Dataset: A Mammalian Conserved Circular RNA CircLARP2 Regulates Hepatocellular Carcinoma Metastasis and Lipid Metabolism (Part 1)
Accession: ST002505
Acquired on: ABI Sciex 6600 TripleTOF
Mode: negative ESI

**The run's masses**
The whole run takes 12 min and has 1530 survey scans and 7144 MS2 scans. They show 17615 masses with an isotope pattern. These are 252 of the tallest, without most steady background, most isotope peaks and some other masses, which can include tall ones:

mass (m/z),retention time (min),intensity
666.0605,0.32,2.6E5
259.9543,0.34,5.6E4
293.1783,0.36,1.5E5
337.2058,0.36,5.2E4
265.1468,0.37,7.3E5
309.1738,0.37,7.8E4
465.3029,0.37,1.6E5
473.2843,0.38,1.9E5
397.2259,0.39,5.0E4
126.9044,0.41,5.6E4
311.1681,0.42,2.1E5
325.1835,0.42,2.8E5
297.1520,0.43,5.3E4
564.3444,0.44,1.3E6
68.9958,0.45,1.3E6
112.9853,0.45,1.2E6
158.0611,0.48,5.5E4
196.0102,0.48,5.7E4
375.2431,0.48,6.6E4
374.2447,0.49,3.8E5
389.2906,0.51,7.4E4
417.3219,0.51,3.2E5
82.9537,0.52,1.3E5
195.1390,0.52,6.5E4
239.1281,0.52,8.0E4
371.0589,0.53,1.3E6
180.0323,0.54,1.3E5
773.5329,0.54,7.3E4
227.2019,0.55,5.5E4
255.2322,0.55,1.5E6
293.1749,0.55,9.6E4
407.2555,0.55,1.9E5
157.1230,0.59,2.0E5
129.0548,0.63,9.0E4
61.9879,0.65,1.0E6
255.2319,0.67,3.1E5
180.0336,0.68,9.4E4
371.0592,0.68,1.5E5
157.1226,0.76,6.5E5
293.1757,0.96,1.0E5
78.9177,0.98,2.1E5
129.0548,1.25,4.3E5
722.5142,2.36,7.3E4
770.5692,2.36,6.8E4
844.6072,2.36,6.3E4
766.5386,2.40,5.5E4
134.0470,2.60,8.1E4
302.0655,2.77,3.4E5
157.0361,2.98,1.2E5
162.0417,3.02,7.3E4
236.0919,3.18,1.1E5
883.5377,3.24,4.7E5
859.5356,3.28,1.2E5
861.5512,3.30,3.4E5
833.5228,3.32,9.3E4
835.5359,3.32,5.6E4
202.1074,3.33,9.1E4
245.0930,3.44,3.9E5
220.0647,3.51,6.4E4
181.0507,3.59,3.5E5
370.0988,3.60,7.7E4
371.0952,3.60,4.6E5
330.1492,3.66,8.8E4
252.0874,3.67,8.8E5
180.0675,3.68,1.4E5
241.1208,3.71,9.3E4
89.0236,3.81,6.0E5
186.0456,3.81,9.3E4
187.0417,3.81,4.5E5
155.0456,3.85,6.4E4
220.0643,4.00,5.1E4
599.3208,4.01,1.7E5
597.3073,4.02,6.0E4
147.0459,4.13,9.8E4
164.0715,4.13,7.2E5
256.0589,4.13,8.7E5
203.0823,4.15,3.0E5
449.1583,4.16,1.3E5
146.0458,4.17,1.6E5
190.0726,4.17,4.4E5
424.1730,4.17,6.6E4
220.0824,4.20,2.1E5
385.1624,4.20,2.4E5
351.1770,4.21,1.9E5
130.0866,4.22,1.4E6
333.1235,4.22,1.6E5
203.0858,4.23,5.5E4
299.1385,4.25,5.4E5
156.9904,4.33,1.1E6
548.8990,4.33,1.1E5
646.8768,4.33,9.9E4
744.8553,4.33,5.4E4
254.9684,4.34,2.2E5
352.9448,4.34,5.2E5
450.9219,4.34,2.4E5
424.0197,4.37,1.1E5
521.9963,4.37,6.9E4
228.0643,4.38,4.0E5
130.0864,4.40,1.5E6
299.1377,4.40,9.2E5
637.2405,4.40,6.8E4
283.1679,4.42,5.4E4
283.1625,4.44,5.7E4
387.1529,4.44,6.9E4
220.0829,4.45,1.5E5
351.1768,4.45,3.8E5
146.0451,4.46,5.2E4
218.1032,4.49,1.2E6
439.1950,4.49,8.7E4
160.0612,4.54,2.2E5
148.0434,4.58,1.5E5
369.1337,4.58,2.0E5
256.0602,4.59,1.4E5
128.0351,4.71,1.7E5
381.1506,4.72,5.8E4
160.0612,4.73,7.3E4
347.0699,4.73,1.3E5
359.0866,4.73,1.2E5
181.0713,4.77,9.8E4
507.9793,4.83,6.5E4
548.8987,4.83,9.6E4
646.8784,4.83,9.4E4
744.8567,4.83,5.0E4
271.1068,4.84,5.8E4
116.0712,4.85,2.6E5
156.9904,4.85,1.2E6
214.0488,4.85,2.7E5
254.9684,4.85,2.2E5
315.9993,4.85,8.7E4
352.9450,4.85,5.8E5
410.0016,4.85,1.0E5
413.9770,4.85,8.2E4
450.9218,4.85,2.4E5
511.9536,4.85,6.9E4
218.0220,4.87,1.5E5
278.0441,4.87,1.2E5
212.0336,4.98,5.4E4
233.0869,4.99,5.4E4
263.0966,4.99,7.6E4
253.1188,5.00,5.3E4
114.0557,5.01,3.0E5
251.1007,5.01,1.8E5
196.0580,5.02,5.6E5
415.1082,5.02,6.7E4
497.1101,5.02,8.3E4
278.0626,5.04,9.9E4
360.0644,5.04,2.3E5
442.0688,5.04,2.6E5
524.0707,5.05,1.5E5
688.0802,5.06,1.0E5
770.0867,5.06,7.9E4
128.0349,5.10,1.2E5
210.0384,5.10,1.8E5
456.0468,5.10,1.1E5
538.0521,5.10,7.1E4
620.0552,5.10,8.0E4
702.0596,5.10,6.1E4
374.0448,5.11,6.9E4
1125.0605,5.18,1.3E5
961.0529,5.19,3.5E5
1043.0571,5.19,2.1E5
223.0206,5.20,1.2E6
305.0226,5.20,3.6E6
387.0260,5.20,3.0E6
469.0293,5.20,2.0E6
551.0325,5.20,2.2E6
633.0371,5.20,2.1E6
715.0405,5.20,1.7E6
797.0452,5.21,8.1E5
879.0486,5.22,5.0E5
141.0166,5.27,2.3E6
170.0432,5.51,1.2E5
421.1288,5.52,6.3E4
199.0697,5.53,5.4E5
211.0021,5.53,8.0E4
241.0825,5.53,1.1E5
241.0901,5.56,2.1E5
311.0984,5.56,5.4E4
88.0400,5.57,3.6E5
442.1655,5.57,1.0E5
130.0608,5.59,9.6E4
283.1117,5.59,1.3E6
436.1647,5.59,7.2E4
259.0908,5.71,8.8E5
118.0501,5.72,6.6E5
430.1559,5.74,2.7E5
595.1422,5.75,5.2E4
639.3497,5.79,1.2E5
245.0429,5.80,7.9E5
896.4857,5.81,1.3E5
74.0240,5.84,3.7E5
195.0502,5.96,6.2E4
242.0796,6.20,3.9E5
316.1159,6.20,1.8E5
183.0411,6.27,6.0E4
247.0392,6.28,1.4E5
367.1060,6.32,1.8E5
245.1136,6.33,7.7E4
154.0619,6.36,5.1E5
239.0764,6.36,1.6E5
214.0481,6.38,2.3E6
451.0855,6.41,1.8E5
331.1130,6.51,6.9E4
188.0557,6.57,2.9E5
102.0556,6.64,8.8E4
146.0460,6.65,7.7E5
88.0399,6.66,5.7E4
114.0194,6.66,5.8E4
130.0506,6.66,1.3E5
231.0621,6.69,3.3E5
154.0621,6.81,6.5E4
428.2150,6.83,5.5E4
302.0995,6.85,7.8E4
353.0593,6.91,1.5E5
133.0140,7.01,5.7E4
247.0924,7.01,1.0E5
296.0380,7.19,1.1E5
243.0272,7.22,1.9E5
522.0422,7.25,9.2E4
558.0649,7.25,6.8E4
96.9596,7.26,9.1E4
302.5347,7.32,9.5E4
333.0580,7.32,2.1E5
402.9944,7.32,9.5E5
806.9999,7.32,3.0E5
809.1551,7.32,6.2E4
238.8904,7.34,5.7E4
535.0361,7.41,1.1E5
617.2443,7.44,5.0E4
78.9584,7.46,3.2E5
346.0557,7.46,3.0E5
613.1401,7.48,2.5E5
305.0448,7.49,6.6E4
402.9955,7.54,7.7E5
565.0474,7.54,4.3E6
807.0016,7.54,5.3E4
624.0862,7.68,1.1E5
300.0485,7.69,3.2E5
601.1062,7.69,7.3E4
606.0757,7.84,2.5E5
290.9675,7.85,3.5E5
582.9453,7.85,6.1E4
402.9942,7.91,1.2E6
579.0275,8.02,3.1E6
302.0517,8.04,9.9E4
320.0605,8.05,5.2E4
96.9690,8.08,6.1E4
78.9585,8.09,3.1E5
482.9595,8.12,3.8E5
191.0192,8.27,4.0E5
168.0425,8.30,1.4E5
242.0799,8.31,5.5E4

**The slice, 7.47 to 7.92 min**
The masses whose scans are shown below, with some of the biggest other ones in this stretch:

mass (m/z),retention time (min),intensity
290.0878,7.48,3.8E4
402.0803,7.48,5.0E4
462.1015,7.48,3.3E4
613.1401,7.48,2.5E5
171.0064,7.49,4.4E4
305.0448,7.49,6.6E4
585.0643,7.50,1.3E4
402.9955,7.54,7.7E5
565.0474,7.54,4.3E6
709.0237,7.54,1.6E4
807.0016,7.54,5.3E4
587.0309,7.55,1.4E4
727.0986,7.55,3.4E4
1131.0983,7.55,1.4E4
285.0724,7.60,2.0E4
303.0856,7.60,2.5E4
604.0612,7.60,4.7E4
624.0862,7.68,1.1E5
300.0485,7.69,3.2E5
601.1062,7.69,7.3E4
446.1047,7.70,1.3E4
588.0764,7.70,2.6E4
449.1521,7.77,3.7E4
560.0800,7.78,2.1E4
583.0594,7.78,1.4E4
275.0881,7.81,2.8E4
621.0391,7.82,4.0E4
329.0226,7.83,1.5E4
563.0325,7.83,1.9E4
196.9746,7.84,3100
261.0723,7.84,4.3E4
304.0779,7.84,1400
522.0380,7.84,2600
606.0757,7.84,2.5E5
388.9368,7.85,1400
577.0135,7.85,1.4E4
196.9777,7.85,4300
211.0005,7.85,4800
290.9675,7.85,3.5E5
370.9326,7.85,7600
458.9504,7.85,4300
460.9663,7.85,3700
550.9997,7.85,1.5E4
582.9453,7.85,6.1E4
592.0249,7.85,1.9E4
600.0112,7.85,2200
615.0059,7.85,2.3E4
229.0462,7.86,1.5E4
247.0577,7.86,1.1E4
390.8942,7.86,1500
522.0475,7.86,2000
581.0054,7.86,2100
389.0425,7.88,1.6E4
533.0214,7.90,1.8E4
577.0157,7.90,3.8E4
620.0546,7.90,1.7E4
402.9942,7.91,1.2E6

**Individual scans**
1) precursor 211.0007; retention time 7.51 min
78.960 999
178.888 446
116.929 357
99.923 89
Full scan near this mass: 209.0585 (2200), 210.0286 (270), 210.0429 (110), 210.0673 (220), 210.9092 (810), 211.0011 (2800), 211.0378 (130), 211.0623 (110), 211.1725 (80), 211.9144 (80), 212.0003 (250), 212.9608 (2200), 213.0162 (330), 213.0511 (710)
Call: Reads as inorganic or metal-containing ion.

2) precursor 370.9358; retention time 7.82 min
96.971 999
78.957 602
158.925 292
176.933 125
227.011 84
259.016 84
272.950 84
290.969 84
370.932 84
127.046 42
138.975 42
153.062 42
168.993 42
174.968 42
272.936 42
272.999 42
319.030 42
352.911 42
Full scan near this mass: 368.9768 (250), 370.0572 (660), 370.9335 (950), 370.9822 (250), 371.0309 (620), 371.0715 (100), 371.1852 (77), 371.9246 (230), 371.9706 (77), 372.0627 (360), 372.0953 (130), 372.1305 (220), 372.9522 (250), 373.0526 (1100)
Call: Reads as inorganic or metal-containing ion. The spectrum may be mixed.

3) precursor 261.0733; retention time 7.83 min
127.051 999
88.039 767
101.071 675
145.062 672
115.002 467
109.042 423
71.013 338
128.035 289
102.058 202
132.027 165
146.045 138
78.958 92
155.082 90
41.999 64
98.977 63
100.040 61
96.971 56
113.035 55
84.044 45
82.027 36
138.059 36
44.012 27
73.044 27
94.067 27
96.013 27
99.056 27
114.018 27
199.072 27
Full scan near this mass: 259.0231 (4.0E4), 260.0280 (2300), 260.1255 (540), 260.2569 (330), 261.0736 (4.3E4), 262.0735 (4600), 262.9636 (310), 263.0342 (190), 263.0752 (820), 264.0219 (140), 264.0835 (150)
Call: Ion formula C9H13N2O7-; adduct and structure open. Class: Carboxylic acids and derivatives.
Fragment ions: 41.999: CNO- | 71.013: C3H3O2- | 100.040: C4H6NO2- | 101.071: C4H9N2O- | 109.042: C5H5N2O- | 113.035: C4H5N2O2- | 127.051: C5H7N2O2- | 128.035: C5H6NO3- | 145.062: C5H9N2O3- | 146.045: C5H8NO4- | 155.082: C7H11N2O2-

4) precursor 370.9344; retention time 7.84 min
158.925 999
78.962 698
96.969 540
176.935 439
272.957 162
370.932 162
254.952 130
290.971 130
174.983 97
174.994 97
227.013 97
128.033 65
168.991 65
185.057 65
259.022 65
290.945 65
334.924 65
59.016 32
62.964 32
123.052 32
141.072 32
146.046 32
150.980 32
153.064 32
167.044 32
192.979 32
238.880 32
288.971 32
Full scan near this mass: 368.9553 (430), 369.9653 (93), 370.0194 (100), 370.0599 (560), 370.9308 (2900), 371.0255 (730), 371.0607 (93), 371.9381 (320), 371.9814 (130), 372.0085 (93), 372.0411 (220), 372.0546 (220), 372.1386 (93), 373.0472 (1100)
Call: Best ion formula, uncertain: C5H10O13P3-. Some main peaks are unassigned, so the spectrum may be mixed.

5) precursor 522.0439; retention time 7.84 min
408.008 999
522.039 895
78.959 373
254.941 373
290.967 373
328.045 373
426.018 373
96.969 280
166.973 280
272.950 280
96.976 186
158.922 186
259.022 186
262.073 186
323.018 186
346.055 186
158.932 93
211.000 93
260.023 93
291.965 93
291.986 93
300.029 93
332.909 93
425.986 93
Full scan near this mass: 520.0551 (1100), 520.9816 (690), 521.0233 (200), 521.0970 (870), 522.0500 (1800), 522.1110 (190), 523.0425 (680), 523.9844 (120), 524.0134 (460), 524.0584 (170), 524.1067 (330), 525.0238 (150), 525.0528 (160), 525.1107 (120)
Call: Ion C15H18N5O12P2-, likely [M-H]- of C15H19N5O12P2; structure open. Class: Purine nucleotides. This scan alone may not settle the call.
Possible structures for C15H19N5O12P2 [M-H]- (probability): Nc1ncnc2c1ncn2C1OC(COP(=O)(O)OP(=O)(O)OCC2C=CC(=O)O2)C(O)C1O (in silico), p=0.14 | something else, p=0.86
Fragment ions: 78.959: O3P- | 96.969: H2O4P- | 522.039: C15H18N5O12P2- precursor

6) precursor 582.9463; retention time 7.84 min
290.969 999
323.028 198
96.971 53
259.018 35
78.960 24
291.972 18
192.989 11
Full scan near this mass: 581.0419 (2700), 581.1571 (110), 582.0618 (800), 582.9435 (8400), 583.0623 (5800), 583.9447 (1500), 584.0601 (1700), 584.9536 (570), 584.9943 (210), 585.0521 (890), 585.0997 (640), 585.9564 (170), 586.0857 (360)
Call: Reads as inorganic or metal-containing ion.

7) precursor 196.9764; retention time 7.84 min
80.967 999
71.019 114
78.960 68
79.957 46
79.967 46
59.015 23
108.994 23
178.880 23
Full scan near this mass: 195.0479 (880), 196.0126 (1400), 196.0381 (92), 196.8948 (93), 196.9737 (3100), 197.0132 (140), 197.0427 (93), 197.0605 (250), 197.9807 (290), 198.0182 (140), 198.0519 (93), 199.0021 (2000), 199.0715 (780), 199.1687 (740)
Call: Ion C4H5O7S-, likely [M-H]- of C4H6O7S; structure open. Some main peaks are unassigned, so the spectrum may be mixed.

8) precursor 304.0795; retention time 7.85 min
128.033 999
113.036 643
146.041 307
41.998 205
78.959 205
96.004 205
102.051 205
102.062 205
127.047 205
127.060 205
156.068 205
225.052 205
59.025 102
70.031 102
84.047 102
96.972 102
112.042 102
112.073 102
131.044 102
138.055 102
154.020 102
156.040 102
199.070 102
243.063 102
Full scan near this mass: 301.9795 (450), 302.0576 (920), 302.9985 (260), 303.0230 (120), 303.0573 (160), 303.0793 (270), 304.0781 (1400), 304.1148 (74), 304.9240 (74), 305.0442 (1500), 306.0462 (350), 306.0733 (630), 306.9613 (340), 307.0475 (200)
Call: Fragments with one fitting formula: 84.047 C4H6NO-, 70.031 C3H4NO-. Formula: undetermined. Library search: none.

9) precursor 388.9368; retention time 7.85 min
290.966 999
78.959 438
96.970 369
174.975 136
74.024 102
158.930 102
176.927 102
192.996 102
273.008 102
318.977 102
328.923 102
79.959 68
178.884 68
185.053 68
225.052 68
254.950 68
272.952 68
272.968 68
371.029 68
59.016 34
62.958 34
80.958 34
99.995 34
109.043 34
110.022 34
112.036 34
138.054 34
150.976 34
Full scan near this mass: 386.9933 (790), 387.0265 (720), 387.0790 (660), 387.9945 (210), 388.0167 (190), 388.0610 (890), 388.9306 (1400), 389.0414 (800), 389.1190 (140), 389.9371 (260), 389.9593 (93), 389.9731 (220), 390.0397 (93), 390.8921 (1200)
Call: Reads as inorganic or metal-containing ion.

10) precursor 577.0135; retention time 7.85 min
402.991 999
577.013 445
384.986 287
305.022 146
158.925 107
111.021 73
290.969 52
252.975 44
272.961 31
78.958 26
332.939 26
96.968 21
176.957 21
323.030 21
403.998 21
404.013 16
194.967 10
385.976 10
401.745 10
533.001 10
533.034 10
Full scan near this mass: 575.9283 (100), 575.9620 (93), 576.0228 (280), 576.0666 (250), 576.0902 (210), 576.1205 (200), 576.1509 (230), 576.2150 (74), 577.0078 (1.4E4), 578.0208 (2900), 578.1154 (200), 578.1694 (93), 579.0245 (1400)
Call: Ion C15H19N2O18P2-, likely [M-H]- of C15H20N2O18P2; structure open. Class: Pyrimidine nucleotides.
Possible structures for C15H20N2O18P2 [M-H]- (probability): O=C(O)C1OC(OP(=O)(O)OP(=O)(O)OCC2OC(n3ccc(=O)[nH]c3=O)C(O)C2O)C(O)C(O)C1=O (in silico), p=0.15 | something else, p=0.85
Fragment ions: 252.975: C6H6O9P- | 577.013: C15H19N2O18P2- precursor

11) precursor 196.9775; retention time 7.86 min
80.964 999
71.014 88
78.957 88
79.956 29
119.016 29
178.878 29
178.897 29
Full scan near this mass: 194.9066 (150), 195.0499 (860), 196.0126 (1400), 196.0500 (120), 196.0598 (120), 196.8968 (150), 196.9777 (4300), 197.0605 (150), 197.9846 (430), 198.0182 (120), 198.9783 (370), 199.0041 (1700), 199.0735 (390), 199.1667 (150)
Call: Reads as inorganic or metal-containing ion.

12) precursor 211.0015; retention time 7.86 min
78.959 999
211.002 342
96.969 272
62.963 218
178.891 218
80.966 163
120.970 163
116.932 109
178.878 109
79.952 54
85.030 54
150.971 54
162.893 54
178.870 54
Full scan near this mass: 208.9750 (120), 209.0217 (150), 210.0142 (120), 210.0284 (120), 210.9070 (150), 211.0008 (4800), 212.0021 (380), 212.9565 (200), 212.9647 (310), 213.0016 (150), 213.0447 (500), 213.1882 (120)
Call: Ion C5H8O7P-, likely [M-H]- of C5H9O7P; structure open.
Possible structures for C5H9O7P [M-H]- (probability): O=P1(O)OC2OCC(O)C(O)C2O1, p=0.06 | O=P1(O)OC2OC(CO)C(O)C2O1, p=0.04 | something else, p=0.90
Fragment ions: 78.959: O3P- | 85.030: C4H5O2- | 96.969: H2O4P- | 120.970: C2H2O4P- (loss of C3H6O3) | 211.002: C5H8O7P- precursor

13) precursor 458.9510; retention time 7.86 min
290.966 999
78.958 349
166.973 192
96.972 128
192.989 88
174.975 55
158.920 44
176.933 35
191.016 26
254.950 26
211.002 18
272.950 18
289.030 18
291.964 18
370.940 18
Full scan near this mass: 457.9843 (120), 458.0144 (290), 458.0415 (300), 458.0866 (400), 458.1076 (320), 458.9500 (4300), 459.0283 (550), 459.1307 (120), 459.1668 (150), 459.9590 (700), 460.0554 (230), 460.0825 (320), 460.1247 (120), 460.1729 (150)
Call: Reads as inorganic or metal-containing ion.

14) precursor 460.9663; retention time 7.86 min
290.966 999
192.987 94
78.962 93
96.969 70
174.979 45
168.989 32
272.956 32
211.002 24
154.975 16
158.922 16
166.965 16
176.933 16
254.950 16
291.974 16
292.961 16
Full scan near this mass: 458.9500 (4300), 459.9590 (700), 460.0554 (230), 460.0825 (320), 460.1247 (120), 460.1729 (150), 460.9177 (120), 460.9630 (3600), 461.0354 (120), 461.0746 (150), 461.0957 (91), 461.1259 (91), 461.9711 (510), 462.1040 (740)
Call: Reads as inorganic or metal-containing ion.

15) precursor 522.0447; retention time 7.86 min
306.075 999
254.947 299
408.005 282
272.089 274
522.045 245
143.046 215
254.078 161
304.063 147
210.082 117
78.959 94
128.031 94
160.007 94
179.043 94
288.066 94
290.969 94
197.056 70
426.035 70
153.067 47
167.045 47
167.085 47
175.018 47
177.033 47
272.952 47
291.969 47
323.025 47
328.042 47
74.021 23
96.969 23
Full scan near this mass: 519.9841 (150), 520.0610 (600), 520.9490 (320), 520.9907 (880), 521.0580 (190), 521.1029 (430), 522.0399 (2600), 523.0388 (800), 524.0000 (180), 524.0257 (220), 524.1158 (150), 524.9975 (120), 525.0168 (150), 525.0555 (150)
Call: Ion C15H18N5O12P2-, likely [M-H]- of C15H19N5O12P2; structure open. Class: Purine nucleotides. This scan alone may not settle the call.
Possible structures for C15H19N5O12P2 [M-H]- (probability): Nc1ncnc2c1ncn2C1OC(COP(=O)(O)OP(=O)(O)OCC2C=CC(=O)O2)C(O)C1O (in silico), p=0.14 | something else, p=0.86
Fragment ions: 78.959: O3P- | 143.046: C5H7N2O3- | 153.067: C7H9N2O2- | 167.045: C7H7N2O3- | 197.056: C8H9N2O4- | 272.089: C10H14N3O6- | 522.045: C15H18N5O12P2- precursor

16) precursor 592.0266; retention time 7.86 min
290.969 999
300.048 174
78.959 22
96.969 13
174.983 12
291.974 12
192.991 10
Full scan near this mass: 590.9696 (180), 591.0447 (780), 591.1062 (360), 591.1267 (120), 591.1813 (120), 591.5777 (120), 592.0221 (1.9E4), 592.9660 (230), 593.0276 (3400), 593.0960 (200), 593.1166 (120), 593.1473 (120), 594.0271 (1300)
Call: Reads as inorganic or metal-containing ion.

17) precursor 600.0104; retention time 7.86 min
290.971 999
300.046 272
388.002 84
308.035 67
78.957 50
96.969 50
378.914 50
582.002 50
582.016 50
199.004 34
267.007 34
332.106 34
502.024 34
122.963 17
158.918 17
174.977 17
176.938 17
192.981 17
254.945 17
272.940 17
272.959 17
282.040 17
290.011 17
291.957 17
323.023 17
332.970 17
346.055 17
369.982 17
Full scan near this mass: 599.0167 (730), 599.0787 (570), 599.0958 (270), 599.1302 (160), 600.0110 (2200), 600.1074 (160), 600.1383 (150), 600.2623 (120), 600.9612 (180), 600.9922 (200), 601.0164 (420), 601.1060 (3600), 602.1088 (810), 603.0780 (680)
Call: Reads as inorganic or metal-containing ion.

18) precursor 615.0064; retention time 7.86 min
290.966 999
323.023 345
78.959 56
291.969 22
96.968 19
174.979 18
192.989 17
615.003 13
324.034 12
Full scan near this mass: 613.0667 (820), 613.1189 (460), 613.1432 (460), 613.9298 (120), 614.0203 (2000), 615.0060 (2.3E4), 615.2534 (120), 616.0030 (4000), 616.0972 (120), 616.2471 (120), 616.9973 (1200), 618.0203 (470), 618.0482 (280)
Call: Ion C14H22N2O19P3-, likely [M-H]- of C14H23N2O19P3; structure open. Class: Pyrimidine nucleotides.
Possible structures for C14H23N2O19P3 [M-H]- (probability): O=c1ccn(C2OC(COP(=O)(O)OP(=O)(O)OC3OC(COP(=O)(O)O)C(O)C3O)C(O)C2O)c(=O)[nH]1 (in silico), p=0.12 | O=c1ccn(C2OC(COP(=O)(OC3(O)CC(O)C(CO)O3)OP(=O)(O)OP(=O)(O)O)C(O)C2O)c(=O)[nH]1, p=0.03 | something else, p=0.85
Fragment ions: 78.959: O3P- | 615.003: C14H22N2O19P3- precursor

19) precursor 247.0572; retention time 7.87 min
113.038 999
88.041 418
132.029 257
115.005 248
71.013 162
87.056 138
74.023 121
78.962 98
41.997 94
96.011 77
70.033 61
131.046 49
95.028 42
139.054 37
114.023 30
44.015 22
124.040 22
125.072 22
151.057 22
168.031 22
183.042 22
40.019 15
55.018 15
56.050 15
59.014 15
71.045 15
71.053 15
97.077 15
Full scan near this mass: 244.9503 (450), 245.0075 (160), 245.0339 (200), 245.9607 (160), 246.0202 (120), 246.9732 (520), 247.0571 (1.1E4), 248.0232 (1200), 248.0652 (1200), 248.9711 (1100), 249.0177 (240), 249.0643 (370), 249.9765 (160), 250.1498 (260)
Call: Best ion formula, uncertain: C8H11N2O7-. Another ion of the same compound would help confirm this.

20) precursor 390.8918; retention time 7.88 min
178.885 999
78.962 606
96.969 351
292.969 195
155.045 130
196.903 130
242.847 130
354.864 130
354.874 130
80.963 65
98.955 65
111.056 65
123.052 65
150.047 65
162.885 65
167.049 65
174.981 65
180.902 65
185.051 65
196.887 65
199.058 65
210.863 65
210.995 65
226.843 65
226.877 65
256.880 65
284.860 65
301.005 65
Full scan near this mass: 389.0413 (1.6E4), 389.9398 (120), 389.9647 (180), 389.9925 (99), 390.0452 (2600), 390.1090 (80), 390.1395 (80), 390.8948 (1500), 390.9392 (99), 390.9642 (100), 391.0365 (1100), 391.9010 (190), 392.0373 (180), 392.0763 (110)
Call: Reads as inorganic or metal-containing ion. The spectrum may be mixed.

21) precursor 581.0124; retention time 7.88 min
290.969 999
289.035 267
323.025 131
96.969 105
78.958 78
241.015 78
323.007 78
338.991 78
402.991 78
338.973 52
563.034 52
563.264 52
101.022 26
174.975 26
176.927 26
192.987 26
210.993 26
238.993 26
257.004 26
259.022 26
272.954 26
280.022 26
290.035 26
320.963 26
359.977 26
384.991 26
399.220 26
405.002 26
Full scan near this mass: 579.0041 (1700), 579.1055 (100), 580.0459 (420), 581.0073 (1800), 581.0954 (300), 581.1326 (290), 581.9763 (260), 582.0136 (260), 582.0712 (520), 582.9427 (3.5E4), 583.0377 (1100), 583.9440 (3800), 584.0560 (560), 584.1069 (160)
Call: Ranked ion formulas (unconfirmed): C19H19O17P2- 0.15. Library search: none.

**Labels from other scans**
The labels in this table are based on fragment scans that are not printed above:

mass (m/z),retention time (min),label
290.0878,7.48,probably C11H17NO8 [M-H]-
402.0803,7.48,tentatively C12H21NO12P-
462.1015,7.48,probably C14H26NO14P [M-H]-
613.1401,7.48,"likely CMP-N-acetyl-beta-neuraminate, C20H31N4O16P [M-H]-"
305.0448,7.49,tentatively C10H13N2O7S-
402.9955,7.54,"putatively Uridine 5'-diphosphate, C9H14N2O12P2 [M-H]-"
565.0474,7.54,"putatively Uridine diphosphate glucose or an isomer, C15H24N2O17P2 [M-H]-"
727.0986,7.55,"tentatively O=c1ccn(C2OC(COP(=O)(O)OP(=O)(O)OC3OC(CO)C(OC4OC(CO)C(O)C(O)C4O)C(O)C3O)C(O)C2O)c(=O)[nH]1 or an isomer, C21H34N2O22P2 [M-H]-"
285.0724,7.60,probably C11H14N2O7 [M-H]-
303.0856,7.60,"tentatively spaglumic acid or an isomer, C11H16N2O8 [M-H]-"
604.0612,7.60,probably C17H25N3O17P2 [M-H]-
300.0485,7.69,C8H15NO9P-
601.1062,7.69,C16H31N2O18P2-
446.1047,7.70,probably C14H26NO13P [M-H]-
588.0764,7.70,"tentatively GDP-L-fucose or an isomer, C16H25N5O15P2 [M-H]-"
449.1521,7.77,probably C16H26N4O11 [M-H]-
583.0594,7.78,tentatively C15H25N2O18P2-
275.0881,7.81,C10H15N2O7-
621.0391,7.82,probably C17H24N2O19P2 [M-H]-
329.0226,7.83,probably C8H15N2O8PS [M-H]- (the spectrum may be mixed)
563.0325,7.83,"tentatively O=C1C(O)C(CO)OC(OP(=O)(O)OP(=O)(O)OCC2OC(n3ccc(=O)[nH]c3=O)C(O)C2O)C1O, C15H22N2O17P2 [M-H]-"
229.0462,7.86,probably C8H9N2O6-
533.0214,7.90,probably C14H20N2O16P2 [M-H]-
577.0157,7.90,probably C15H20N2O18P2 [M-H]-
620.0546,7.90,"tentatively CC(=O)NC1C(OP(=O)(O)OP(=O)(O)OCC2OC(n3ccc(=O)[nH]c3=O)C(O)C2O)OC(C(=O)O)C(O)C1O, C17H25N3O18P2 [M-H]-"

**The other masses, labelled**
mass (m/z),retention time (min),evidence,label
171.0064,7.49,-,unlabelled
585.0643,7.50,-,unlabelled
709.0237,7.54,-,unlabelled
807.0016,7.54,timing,probably [2M-H]- of the molecule that gives 402.9955 (putatively Uridine 5'-diphosphate)
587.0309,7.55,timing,probably [M+Na-2H]- of the molecule that gives 565.0474 (putatively Uridine diphosphate glucose or an isomer)
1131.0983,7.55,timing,probably [2M-H]- of the molecule that gives 565.0474 (putatively Uridine diphosphate glucose or an isomer)
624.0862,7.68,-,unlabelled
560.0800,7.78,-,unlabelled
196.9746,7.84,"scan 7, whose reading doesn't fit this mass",unlabelled
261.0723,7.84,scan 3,C9H13N2O7-
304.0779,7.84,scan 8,unlabelled
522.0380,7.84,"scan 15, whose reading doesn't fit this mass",unlabelled
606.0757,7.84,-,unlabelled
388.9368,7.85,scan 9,probably an inorganic or metal-containing ion
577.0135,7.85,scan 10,probably C15H20N2O18P2 [M-H]-
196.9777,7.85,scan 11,probably an inorganic or metal-containing ion
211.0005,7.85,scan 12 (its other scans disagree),probably C5H9O7P [M-H]-
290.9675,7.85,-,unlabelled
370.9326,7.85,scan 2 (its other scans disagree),probably an inorganic or metal-containing ion
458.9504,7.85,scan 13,probably an inorganic or metal-containing ion
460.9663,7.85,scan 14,probably an inorganic or metal-containing ion
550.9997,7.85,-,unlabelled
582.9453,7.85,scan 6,probably an inorganic or metal-containing ion
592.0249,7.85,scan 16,probably an inorganic or metal-containing ion
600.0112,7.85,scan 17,probably an inorganic or metal-containing ion
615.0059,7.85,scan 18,probably C14H23N2O19P3 [M-H]-
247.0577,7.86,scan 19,tentatively C8H11N2O7-
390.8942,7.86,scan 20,probably an inorganic or metal-containing ion
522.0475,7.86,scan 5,probably C15H19N5O12P2 [M-H]-
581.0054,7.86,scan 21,unlabelled
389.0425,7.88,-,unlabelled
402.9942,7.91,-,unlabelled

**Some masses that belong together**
- At 7.54 min, 3 masses probably come from one molecule, putatively Uridine diphosphate glucose or an isomer (C15H24N2O17P2): 565.0474 [M-H]-, 587.0309 [M+Na-2H]- and 1131.0983 [2M-H]-.
- At 7.54 min, 2 masses probably come from one molecule, putatively Uridine 5'-diphosphate (C9H14N2O12P2): 402.9955 [M-H]- and 807.0016 [2M-H]-.